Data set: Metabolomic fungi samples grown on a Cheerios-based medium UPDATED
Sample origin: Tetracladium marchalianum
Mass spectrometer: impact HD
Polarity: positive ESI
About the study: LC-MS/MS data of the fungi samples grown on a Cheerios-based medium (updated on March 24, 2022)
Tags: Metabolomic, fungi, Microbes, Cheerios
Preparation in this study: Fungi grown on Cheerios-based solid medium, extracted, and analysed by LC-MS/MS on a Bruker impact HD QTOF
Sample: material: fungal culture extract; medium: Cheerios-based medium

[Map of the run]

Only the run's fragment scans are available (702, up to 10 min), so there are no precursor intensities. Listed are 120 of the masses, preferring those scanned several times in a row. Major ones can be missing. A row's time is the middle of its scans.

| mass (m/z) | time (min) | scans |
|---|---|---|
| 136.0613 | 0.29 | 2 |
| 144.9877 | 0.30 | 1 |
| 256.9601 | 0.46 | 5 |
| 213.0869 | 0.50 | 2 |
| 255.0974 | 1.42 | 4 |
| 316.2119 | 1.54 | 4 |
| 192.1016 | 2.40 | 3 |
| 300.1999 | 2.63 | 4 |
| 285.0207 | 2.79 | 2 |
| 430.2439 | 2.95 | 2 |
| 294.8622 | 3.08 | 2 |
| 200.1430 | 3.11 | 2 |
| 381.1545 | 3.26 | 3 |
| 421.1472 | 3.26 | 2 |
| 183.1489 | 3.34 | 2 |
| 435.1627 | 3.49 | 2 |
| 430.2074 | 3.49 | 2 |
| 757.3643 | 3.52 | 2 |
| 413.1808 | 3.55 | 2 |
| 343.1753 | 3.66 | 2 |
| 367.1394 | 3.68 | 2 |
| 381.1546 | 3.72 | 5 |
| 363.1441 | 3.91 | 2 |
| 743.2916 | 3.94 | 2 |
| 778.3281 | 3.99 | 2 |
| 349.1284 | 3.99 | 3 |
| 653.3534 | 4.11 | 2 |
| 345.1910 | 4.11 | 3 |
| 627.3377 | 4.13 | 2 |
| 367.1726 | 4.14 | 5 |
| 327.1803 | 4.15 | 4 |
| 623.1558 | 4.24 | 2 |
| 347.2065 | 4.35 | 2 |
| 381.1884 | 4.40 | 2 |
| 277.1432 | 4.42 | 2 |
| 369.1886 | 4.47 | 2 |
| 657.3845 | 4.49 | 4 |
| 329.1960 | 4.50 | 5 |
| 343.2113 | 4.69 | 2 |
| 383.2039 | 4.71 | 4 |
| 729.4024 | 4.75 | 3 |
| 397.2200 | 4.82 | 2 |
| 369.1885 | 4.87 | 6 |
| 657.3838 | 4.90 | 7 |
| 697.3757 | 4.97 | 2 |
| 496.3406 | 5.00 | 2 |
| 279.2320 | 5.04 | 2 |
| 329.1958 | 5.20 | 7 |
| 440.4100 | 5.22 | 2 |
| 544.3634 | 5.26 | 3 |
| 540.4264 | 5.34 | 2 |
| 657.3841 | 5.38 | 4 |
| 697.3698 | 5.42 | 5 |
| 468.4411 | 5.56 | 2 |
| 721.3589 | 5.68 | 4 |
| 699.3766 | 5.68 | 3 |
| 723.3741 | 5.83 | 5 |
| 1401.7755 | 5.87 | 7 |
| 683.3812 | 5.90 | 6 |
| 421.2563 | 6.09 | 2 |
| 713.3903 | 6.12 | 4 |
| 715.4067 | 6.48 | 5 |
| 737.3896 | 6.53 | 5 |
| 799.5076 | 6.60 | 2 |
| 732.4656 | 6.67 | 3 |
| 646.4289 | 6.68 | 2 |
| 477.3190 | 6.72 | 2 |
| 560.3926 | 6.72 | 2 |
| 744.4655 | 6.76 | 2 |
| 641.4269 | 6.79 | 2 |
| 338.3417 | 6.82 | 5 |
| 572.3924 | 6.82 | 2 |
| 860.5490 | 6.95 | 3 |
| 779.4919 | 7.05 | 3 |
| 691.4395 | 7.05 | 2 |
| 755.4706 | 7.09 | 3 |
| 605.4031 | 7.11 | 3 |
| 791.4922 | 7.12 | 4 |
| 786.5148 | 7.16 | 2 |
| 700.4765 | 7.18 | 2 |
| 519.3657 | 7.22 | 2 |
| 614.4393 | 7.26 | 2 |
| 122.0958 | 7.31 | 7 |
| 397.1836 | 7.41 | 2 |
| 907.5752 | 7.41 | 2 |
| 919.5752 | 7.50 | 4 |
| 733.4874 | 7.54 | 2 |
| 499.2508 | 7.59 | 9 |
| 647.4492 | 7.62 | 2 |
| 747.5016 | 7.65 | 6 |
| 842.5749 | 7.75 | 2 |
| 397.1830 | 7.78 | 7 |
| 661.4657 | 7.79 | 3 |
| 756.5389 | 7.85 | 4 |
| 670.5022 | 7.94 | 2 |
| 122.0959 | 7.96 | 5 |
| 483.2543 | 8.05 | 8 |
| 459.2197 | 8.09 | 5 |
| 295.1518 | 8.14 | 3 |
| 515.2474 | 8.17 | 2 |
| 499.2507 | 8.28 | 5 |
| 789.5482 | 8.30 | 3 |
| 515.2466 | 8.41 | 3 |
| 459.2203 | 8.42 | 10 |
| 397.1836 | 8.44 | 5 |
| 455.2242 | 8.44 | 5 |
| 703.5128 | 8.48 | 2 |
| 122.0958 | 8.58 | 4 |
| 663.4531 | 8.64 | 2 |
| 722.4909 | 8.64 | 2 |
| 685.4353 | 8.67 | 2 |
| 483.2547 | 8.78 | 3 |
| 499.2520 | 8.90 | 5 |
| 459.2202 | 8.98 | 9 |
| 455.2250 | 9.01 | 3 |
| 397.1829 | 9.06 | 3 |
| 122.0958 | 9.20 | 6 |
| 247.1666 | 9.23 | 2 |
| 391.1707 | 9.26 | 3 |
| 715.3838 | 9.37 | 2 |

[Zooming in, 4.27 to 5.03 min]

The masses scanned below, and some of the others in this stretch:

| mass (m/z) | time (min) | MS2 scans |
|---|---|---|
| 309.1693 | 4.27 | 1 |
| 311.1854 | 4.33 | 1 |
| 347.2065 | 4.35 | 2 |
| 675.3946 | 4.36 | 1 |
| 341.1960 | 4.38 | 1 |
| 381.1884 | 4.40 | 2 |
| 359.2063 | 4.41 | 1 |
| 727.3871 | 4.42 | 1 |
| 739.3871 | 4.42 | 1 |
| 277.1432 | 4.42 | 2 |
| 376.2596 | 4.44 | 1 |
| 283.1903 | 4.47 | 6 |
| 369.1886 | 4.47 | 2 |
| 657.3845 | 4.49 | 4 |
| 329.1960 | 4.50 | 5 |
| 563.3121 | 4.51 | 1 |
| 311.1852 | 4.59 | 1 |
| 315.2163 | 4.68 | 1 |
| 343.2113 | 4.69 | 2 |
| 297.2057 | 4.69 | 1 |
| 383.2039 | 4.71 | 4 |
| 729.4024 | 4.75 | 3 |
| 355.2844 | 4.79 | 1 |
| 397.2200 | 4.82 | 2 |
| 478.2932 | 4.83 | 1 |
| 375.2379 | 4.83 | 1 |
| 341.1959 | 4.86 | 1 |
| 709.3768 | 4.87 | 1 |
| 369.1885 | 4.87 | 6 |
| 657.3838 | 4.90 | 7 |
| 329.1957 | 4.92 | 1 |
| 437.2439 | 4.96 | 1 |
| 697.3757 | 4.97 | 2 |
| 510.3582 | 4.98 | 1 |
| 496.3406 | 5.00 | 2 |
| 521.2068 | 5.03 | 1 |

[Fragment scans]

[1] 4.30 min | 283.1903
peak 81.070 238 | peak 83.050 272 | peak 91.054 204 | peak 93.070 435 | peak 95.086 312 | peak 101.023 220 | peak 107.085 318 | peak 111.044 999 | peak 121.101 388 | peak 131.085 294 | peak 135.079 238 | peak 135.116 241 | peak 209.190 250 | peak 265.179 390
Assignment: Fragment formulas: 111.044 C6H7O2+, 93.070 C7H9+. Ion formula C16H27O4+; adduct and structure open.

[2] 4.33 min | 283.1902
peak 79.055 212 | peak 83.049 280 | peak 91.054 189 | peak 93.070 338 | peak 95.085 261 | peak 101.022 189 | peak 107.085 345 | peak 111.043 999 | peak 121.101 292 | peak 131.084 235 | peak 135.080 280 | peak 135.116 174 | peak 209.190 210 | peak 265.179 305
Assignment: Fragments: 111.043 C6H7O2+, 107.085 C8H11+, 93.070 C7H9+. Ion formula C16H27O4+; adduct and structure open.

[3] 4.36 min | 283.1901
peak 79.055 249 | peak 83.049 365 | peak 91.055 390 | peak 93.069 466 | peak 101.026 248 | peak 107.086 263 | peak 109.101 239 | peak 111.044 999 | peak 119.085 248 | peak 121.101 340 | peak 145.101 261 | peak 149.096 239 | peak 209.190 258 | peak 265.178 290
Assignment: Assigned product ions: 145.101 C11H13+, 121.101 C9H13+, 111.044 C6H7O2+, 93.069 C7H9+, 91.055 C7H7+, 83.049 C5H7O+. Ion formula C16H27O4+; adduct and structure open.

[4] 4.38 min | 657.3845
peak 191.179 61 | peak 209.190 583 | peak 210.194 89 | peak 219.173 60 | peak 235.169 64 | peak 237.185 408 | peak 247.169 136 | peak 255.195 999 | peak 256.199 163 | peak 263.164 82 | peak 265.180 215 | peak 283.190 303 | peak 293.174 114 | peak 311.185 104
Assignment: Assigned product ions: 255.195 C15H27O3+, 209.190 C14H25O+. Ion formula C34H57O12+; adduct and structure open.

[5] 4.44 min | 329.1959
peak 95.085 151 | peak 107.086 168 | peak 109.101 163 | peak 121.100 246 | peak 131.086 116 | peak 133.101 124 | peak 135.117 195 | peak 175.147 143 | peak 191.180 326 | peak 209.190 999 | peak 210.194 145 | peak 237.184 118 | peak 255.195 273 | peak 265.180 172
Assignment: Fragment formulas: 255.195 C15H27O3+, 209.190 C14H25O+, 191.180 C14H23+. Tentative: 2-[(1S)-1-carboxyundecyl]-5-oxotetrahydrofuran-2-carboxylic acid (C17H28O6, [M+H]+), CCCCCCCCCCC(C(=O)O)C1(C(=O)O)CCC(=O)O1, or a close isomer. Branching and double-bond position are not determined by this spectrum.

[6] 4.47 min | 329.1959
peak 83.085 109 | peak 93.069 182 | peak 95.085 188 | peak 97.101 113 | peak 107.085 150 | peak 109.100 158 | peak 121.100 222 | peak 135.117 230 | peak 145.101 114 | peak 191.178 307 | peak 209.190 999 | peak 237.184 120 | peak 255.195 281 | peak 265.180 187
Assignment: Fragments: 255.195 C15H27O3+, 209.190 C14H25O+, 191.178 C14H23+, 135.117 C10H15+. Formula C17H28O6, ion [M+H]+. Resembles 2-[(1S)-1-carboxyundecyl]-5-oxotetrahydrofuran-2-carboxylic acid (C(CCCCCCCC)CC(C(=O)O)C1(C(=O)O)CCC(=O)O1) but not peak for peak; possibly an isomer. The spectrum does not place double bonds or branches.

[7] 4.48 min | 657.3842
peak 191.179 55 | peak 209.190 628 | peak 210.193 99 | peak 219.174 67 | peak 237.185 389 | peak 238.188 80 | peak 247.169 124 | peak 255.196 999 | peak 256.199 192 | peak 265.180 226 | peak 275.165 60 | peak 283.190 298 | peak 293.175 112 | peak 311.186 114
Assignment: Comes out with scan 5, and together they fit one molecule, C17H28O6, as [M+H]+ there and [2M+H]+ here. The ion is then C34H57O12+.

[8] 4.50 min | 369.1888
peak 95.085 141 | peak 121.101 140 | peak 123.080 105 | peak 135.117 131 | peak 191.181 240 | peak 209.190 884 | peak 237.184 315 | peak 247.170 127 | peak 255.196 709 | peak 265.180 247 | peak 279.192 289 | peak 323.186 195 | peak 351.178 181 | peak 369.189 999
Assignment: Neutral losses: H2O to 351.178. Fragments: 255.196 C15H27O3+, 237.184 C15H25O2+, 209.190 C14H25O+. Tentatively 3-Hydroxytetradecane-1,3,4-tricarboxylate, CCCCCCCCCCC(C(=O)O)C(O)(CCC(=O)O)C(=O)O or a related isomer (C17H30O7, [M+Na]+).
Ranked candidates for C17H30O7 [M+Na]+: 3-Hydroxytetradecane-1,3,4-tricarboxylate, CCCCCCCCCCC(C(=O)O)C(O)(CCC(=O)O)C(=O)O 37%; 2-hydroxytetradecane-1,2,3-tricarboxylic acid, CCCCCCCCCCCC(C(=O)O)C(O)(CC(=O)O)C(=O)O 12%; none of these 51%

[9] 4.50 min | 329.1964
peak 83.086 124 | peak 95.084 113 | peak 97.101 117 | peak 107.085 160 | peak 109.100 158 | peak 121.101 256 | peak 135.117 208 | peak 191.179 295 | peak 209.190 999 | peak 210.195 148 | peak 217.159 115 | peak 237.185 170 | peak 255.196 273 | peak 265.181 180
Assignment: Elutes with scan 8, and together they fit one molecule, C17H30O7, as [M+Na]+ there and [M+H-H2O]+ here. From this scan alone: Fragment formulas: 255.196 C15H27O3+, 209.190 C14H25O+, 191.179 C14H23+, 121.101 C9H13+. Tentative: 2-[(1S)-1-carboxyundecyl]-5-oxotetrahydrofuran-2-carboxylic acid (C17H28O6, [M+H]+), CCCCCCCCCCC(C(=O)O)C1(C(=O)O)CCC(=O)O1, or a close isomer. Chain, branch and double-bond positions are not determined.

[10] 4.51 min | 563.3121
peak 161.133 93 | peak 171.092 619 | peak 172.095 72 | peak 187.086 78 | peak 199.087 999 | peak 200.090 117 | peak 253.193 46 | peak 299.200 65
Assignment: Assigned ions: 199.087 C12H11N2O+, 171.092 C11H11N2+. [M+H]+ of C33H42N2O6, probably Teraspiridole A, CC(=O)OC1CC2C(C)(C)OC(=O)C=CC2(C)C2CCC3(C)OC4(CC3C12C)c1ccccc1N1C(=O)C(C)NC14.
Ranked candidates for C33H42N2O6 [M+H]+: Teraspiridole A, CC(=O)OC1CC2C(C)(C)OC(=O)C=CC2(C)C2CCC3(C)OC4(CC3C12C)c1ccccc1N1C(=O)C(C)NC14 82%; none of these 18%

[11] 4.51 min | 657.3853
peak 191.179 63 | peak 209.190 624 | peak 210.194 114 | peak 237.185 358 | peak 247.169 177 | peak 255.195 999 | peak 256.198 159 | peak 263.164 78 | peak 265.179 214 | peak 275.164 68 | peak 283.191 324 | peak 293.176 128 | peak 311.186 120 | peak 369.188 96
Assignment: Appears at about the same time as scan 5, and the two masses fit one molecule, C17H28O6, as [M+H]+ there and [2M+H]+ here. The ion is then C34H57O12+.

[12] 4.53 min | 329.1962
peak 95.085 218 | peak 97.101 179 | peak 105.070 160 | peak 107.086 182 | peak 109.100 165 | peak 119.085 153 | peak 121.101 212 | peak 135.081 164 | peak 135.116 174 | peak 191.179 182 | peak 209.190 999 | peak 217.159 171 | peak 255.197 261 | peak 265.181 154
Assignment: Comes out with scan 8, and together they fit one molecule, C17H30O7, as [M+Na]+ there and [M+H-H2O]+ here. Going by this scan only: Fragments: 209.190 C14H25O+, 95.085 C7H11+. [M+H]+ of C17H28O6; probably CCCCCCCCCCC(C(=O)O)C1(C(=O)O)CCC(=O)O1 or a near isomer.

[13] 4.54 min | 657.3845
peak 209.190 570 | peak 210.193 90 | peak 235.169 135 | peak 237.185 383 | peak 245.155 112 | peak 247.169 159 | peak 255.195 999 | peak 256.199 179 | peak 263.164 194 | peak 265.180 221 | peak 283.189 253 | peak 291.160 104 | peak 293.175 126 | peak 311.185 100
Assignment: Elutes with scan 12, and together they fit one molecule, C17H28O6, as [M+H]+ there and [2M+H]+ here. So this ion is probably C34H57O12+.

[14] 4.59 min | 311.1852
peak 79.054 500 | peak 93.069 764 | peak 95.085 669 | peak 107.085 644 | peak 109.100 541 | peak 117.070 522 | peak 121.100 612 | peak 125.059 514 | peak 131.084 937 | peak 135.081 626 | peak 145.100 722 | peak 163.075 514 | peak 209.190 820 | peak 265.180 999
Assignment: Fragment formulas: 265.180 C16H25O3+, 209.190 C14H25O+, 145.100 C11H13+, 107.085 C8H11+, 95.085 C7H11+, 93.069 C7H9+. Ion formula C17H27O5+; adduct and structure open.

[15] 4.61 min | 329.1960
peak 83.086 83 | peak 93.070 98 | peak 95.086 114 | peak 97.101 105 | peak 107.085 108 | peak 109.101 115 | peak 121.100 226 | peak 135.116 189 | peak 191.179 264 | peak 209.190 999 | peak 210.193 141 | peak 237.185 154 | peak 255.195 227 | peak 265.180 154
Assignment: Appears at about the same time as scan 8, and together they fit one molecule, C17H30O7, as [M+Na]+ there and [M+H-H2O]+ here. Without that clue: Peaks explained: 255.195 C15H27O3+, 209.190 C14H25O+, 191.179 C14H23+. C17H28O6, [M+H]+: 2-[(1S)-1-carboxyundecyl]-5-oxotetrahydrofuran-2-carboxylic acid or an isomer (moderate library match). CCCCCCCCCCC(C(=O)O)C1(C(=O)O)CCC(=O)O1 The spectrum does not place double bonds or branches.

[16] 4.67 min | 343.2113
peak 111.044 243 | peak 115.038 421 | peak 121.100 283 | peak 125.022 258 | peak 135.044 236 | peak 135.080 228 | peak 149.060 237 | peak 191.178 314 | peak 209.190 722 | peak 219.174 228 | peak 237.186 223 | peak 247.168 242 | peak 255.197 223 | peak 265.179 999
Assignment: Peaks explained: 265.179 C16H25O3+, 209.190 C14H25O+, 115.038 C5H7O3+. Likely formula C18H30O6 ([M+H]+, ion C18H31O6+).

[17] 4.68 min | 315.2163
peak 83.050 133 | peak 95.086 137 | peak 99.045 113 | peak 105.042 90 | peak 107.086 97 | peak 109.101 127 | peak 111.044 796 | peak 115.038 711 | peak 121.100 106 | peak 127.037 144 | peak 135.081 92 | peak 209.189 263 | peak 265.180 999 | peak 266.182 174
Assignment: Assigned ions: 265.180 C16H25O3+, 115.038 C5H7O3+, 111.044 C6H7O2+. Ion formula C17H31O5+; adduct and structure open.

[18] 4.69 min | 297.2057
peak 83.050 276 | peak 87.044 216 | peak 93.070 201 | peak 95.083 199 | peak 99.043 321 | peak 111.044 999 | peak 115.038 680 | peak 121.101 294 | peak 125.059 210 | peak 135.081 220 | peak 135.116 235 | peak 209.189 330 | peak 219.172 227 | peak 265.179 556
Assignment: Neutral losses: CH4O to 265.179. Fragment formulas: 115.038 C5H7O3+, 111.044 C6H7O2+. Best ion formula, uncertain: C17H29O4+.

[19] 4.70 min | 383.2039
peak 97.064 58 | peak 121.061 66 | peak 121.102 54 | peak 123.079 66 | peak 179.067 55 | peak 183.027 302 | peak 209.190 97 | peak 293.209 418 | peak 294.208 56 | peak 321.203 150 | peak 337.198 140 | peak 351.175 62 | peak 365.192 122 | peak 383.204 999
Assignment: Neutral losses: H2O to 365.192, CH4O to 351.175, CH2O2 to 337.198. Assigned product ions: 337.198 C17H30NaO5+, 321.203 C17H30NaO4+, 293.209 C16H30NaO3+, 183.027 C6H8NaO5+. Tentatively CCCCCCCCCCC(C(=O)O)C(O)(CCC(=O)OC)C(=O)O or a related isomer (C18H32O7, [M+Na]+).
Ranked candidates for C18H32O7 [M+Na]+: CCCCCCCCCCC(C(=O)O)C(O)(CCC(=O)OC)C(=O)O 26%; 2-(6-ethoxycarbonylundecan-6-yl)-2-hydroxybutanedioic acid, CCCCCC(CCCCC)(C(=O)OCC)C(O)(CC(=O)O)C(=O)O 6%; 3,5-diethyl-4-hydroxyundecane-2,3,4-tricarboxylic acid, CCCCCCC(CC)(C(=O)O)C(O)(C(=O)O)C(CC)(CC)C(=O)O 3%; none of these 65%

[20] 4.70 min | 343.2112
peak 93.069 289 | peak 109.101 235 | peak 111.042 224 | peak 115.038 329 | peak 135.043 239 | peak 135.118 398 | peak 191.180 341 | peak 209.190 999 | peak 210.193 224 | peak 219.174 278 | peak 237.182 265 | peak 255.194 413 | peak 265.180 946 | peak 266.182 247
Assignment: Peaks explained: 265.180 C16H25O3+, 255.194 C15H27O3+, 219.174 C15H23O+, 209.190 C14H25O+, 135.043 C8H7O2+, 109.101 C8H13+. Likely formula C18H30O6 ([M+H]+, ion C18H31O6+).

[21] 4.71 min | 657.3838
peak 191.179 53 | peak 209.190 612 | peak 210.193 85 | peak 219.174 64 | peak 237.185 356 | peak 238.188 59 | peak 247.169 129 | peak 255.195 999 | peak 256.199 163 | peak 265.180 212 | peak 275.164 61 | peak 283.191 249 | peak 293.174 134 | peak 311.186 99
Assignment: Assigned product ions: 255.195 C15H27O3+, 209.190 C14H25O+. Ion formula C34H57O12+; adduct and structure open.

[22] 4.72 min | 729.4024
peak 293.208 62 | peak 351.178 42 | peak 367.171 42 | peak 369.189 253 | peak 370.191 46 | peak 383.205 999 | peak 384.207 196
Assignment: Unknown.

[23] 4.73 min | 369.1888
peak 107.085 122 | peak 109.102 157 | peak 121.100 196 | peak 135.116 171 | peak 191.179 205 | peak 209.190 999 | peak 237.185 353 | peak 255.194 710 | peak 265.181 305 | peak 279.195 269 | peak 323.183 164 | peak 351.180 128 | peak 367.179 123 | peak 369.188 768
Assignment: Neutral losses: CH2O2 to 323.183. Fragment formulas: 255.194 C15H27O3+, 237.185 C15H25O2+, 209.190 C14H25O+, 191.179 C14H23+. Tentatively 3-Hydroxytetradecane-1,3,4-tricarboxylate, CCCCCCCCCCC(C(=O)O)C(O)(CCC(=O)O)C(=O)O or a related isomer (C17H30O7, [M+Na]+).
Ranked candidates for C17H30O7 [M+Na]+: 3-Hydroxytetradecane-1,3,4-tricarboxylate, CCCCCCCCCCC(C(=O)O)C(O)(CCC(=O)O)C(=O)O 37%; 2-hydroxytetradecane-1,2,3-tricarboxylic acid, CCCCCCCCCCCC(C(=O)O)C(O)(CC(=O)O)C(=O)O 12%; none of these 51%

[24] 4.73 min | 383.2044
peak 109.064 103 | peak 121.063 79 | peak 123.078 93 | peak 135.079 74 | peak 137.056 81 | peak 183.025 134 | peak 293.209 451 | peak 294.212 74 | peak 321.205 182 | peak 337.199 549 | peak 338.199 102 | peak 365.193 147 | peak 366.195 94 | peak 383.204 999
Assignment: Neutral losses: H2O to 365.193, CH2O2 to 337.199. Best ion formula, uncertain: C18H32NaO7+. Another ion of the same compound would help confirm this.

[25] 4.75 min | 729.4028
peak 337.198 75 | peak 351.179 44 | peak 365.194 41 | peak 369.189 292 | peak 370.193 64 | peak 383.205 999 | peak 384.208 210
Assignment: Unknown.

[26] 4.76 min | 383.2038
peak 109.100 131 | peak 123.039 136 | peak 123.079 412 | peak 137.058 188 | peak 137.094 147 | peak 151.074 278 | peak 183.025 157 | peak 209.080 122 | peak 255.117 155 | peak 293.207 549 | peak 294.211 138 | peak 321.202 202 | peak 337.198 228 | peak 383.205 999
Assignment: Neutral losses: CH2O2 to 337.198. Ion formula C18H32NaO7+; adduct and structure open. A better scan would help confirm this.

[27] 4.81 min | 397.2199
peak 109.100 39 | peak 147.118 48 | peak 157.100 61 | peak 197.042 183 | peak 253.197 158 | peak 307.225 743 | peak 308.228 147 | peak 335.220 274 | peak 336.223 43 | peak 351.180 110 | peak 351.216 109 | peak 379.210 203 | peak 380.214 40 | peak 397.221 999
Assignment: Likely formula C19H34O7 ([M+Na]+, ion C19H34NaO7+). Class: Carboxylic acids and derivatives. Another ion of the same compound would help confirm this.

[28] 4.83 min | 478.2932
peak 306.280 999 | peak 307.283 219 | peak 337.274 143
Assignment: Neutral losses: C2H8NO4P to 337.274. Fragments: 337.274 C21H37O3+, 306.280 C20H36NO+. Tentatively GP-NAE 18:2, CCCCCC=CCC=CCCCCCCCC(=O)NCCOP(=O)(O)OCC(O)CO or a related isomer (C23H44NO7P, [M+H]+). Class: Glycerophospholipids.

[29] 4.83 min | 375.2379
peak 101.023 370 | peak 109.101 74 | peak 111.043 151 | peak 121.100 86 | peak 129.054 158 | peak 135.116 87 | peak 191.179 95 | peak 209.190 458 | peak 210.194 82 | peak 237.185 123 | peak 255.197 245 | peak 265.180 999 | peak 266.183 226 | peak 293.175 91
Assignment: Comes out with scan 27, and together they fit one molecule, C19H34O7, as [M+Na]+ there and [M+H]+ here. So this ion is probably C19H35O7+.

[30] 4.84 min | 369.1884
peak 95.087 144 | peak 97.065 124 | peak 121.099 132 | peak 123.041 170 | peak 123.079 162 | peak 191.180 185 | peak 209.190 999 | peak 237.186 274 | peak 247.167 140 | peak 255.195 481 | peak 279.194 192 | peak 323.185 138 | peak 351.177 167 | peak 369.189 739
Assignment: Neutral losses: H2O to 351.177. Peaks explained: 351.177 C17H28NaO6+, 255.195 C15H27O3+, 237.186 C15H25O2+, 209.190 C14H25O+. Tentatively 3-Hydroxytetradecane-1,3,4-tricarboxylate, CCCCCCCCCCC(C(=O)O)C(O)(CCC(=O)O)C(=O)O or a related isomer (C17H30O7, [M+Na]+).
Ranked candidates for C17H30O7 [M+Na]+: 3-Hydroxytetradecane-1,3,4-tricarboxylate, CCCCCCCCCCC(C(=O)O)C(O)(CCC(=O)O)C(=O)O 36%; 2-hydroxytetradecane-1,2,3-tricarboxylic acid, CCCCCCCCCCCC(C(=O)O)C(O)(CC(=O)O)C(=O)O 12%; none of these 52%

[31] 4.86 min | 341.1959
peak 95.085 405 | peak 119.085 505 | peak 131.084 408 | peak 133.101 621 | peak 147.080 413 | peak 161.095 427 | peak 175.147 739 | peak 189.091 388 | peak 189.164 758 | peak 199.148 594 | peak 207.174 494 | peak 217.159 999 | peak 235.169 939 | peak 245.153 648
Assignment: Likely formula C18H28O6 ([M+H]+, ion C18H29O6+).

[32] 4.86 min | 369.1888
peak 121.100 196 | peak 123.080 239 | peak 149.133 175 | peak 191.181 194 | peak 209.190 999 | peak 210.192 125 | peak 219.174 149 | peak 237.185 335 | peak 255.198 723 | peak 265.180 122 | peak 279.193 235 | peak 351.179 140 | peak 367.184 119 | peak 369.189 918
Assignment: Neutral losses: H2O to 351.179. Peaks explained: 237.185 C15H25O2+, 209.190 C14H25O+, 123.080 C8H11O+. Tentatively 3-Hydroxytetradecane-1,3,4-tricarboxylate, CCCCCCCCCCC(C(=O)O)C(O)(CCC(=O)O)C(=O)O or a related isomer (C17H30O7, [M+Na]+).
Ranked candidates for C17H30O7 [M+Na]+: 3-Hydroxytetradecane-1,3,4-tricarboxylate, CCCCCCCCCCC(C(=O)O)C(O)(CCC(=O)O)C(=O)O 36%; 2-hydroxytetradecane-1,2,3-tricarboxylic acid, CCCCCCCCCCCC(C(=O)O)C(O)(CC(=O)O)C(=O)O 12%; none of these 52%

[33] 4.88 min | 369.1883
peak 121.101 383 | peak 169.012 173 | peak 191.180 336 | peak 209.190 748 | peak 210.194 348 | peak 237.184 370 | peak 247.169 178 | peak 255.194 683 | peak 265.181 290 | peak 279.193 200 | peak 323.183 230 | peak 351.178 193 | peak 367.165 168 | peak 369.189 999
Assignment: Neutral losses: H2O to 351.178, CH2O2 to 323.183. Assigned product ions: 255.194 C15H27O3+, 209.190 C14H25O+, 121.101 C9H13+. Tentatively 3-Hydroxytetradecane-1,3,4-tricarboxylate, CCCCCCCCCCC(C(=O)O)C(O)(CCC(=O)O)C(=O)O or a related isomer (C17H30O7, [M+Na]+).
Ranked candidates for C17H30O7 [M+Na]+: 3-Hydroxytetradecane-1,3,4-tricarboxylate, CCCCCCCCCCC(C(=O)O)C(O)(CCC(=O)O)C(=O)O 36%; 2-hydroxytetradecane-1,2,3-tricarboxylic acid, CCCCCCCCCCCC(C(=O)O)C(O)(CC(=O)O)C(=O)O 12%; none of these 52%

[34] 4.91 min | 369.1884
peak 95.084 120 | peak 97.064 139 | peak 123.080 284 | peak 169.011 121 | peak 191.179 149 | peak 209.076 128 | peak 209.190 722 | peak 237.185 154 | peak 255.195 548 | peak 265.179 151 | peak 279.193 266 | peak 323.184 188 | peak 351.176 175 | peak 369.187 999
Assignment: Neutral losses: H2O to 351.176. Fragments: 351.176 C17H28NaO6+, 323.184 C16H28NaO5+, 279.193 C15H28NaO3+, 255.195 C15H27O3+, 209.190 C14H25O+, 123.080 C8H11O+. Tentatively 3-Hydroxytetradecane-1,3,4-tricarboxylate, CCCCCCCCCCC(C(=O)O)C(O)(CCC(=O)O)C(=O)O or a related isomer (C17H30O7, [M+Na]+).
Ranked candidates for C17H30O7 [M+Na]+: 3-Hydroxytetradecane-1,3,4-tricarboxylate, CCCCCCCCCCC(C(=O)O)C(O)(CCC(=O)O)C(=O)O 36%; 2-hydroxytetradecane-1,2,3-tricarboxylic acid, CCCCCCCCCCCC(C(=O)O)C(O)(CC(=O)O)C(=O)O 12%; none of these 52%

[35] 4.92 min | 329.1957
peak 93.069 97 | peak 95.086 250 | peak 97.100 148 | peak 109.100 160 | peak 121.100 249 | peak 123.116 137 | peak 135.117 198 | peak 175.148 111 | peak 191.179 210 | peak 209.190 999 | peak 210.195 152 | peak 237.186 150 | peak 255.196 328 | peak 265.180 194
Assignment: Elutes with scan 23, and together they fit one molecule, C17H30O7, as [M+Na]+ there and [M+H-H2O]+ here. From this scan alone: Assigned ions: 255.196 C15H27O3+, 209.190 C14H25O+, 121.100 C9H13+, 95.086 C7H11+. C17H28O6, [M+H]+: 2-[(1S)-1-carboxyundecyl]-5-oxotetrahydrofuran-2-carboxylic acid or an isomer (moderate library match). CCCCCCCCCCC(C(=O)O)C1(C(=O)O)CCC(=O)O1 Chain isomers are possible.

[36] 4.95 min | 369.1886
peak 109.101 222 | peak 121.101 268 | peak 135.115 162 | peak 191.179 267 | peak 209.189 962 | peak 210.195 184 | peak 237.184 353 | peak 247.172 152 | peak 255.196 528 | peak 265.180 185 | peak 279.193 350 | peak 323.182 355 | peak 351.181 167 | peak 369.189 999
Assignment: Neutral losses: CH2O2 to 323.182. Peaks explained: 323.182 C16H28NaO5+, 255.196 C15H27O3+, 237.184 C15H25O2+, 209.189 C14H25O+. Tentatively 3-Hydroxytetradecane-1,3,4-tricarboxylate, CCCCCCCCCCC(C(=O)O)C(O)(CCC(=O)O)C(=O)O or a related isomer (C17H30O7, [M+Na]+).
Ranked candidates for C17H30O7 [M+Na]+: 3-Hydroxytetradecane-1,3,4-tricarboxylate, CCCCCCCCCCC(C(=O)O)C(O)(CCC(=O)O)C(=O)O 36%; 2-hydroxytetradecane-1,2,3-tricarboxylic acid, CCCCCCCCCCCC(C(=O)O)C(O)(CC(=O)O)C(=O)O 12%; none of these 52%

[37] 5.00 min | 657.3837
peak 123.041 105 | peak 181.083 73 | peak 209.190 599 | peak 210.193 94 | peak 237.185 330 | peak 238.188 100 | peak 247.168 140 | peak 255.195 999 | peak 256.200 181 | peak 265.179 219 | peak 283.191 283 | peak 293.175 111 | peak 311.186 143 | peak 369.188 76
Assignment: Assigned product ions: 255.195 C15H27O3+, 209.190 C14H25O+. Ion formula C34H57O12+; adduct and structure open.

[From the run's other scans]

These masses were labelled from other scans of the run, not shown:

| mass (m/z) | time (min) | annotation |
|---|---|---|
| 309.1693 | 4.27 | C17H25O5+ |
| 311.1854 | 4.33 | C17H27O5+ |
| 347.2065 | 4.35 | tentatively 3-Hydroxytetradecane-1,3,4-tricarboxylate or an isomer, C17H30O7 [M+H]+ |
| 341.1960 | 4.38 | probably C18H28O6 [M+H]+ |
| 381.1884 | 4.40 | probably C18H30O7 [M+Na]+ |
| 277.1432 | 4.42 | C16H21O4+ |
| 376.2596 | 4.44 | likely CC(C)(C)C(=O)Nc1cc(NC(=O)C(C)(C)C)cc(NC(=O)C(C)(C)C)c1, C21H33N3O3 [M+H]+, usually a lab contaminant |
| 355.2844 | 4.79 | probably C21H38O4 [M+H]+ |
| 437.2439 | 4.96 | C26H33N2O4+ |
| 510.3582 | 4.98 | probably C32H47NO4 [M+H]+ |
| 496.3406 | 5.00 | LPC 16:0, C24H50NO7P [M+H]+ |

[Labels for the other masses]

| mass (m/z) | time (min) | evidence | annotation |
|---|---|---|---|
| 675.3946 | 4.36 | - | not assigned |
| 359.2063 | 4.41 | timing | probably [M+H]+ of the molecule that gives 381.1884 (C18H30O7) |
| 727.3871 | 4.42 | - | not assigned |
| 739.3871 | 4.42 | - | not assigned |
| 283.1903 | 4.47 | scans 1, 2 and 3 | C16H27O4+ |
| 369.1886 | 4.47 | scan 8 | tentatively 3-Hydroxytetradecane-1,3,4-tricarboxylate or an isomer, C17H30O7 [M+Na]+ |
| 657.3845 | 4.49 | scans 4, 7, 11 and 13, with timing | probably [2M+H]+ of the molecule that gives 329.1960 (likely CCCCCCCCCCC(C(=O)O)C1(C(=O)O)CCC(=O)O1 or an isomer) |
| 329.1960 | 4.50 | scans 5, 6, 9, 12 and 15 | likely CCCCCCCCCCC(C(=O)O)C1(C(=O)O)CCC(=O)O1 or an isomer, C17H28O6 [M+H]+ |
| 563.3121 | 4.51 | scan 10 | likely Teraspiridole A, C33H42N2O6 [M+H]+ |
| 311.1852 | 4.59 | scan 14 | C17H27O5+ |
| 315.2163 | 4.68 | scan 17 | C17H31O5+ |
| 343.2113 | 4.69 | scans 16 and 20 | probably C18H30O6 [M+H]+ |
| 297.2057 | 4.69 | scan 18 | tentatively C17H29O4+ |
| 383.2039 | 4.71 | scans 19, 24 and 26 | tentatively CCCCCCCCCCC(C(=O)O)C(O)(CCC(=O)OC)C(=O)O or an isomer, C18H32O7 [M+Na]+ |
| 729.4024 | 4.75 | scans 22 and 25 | not assigned |
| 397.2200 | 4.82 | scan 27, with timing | probably [M+Na]+ of the molecule that gives 375.2379 (C19H34O7) |
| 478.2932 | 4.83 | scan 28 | tentatively GP-NAE 18:2 or an isomer, C23H44NO7P [M+H]+ |
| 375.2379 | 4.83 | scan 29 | probably C19H34O7 [M+H]+ |
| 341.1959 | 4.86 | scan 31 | probably C18H28O6 [M+H]+ |
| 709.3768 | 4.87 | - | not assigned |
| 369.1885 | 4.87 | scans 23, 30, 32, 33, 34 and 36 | tentatively 3-Hydroxytetradecane-1,3,4-tricarboxylate or an isomer, C17H30O7 [M+Na]+ |
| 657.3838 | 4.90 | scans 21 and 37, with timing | probably [2M+H]+ of the molecule that gives 329.1957 (C17H28O6) |
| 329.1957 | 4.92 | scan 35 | tentatively 2-[(1S)-1-carboxyundecyl]-5-oxotetrahydrofuran-2-carboxylic acid or an isomer, C17H28O6 [M+H]+ |
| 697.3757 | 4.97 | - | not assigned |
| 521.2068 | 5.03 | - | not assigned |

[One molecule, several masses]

- At 4.40 min, 2 masses probably come from one molecule, C18H30O7: 381.1884 [M+Na]+ and 359.2063 [M+H]+.
- At 4.50 min, 2 masses probably come from one molecule, likely CCCCCCCCCCC(C(=O)O)C1(C(=O)O)CCC(=O)O1 or an isomer (C17H28O6): 329.1960 [M+H]+ and 657.3845 [2M+H]+.
- At 4.83 min, 2 masses probably come from one molecule, C19H34O7: 375.2379 [M+H]+ and 397.2200 [M+Na]+.
- At 4.92 min, 2 masses probably come from one molecule, tentatively 2-[(1S)-1-carboxyundecyl]-5-oxotetrahydrofuran-2-carboxylic acid or an isomer (C17H28O6): 329.1957 [M+H]+ and 657.3838 [2M+H]+.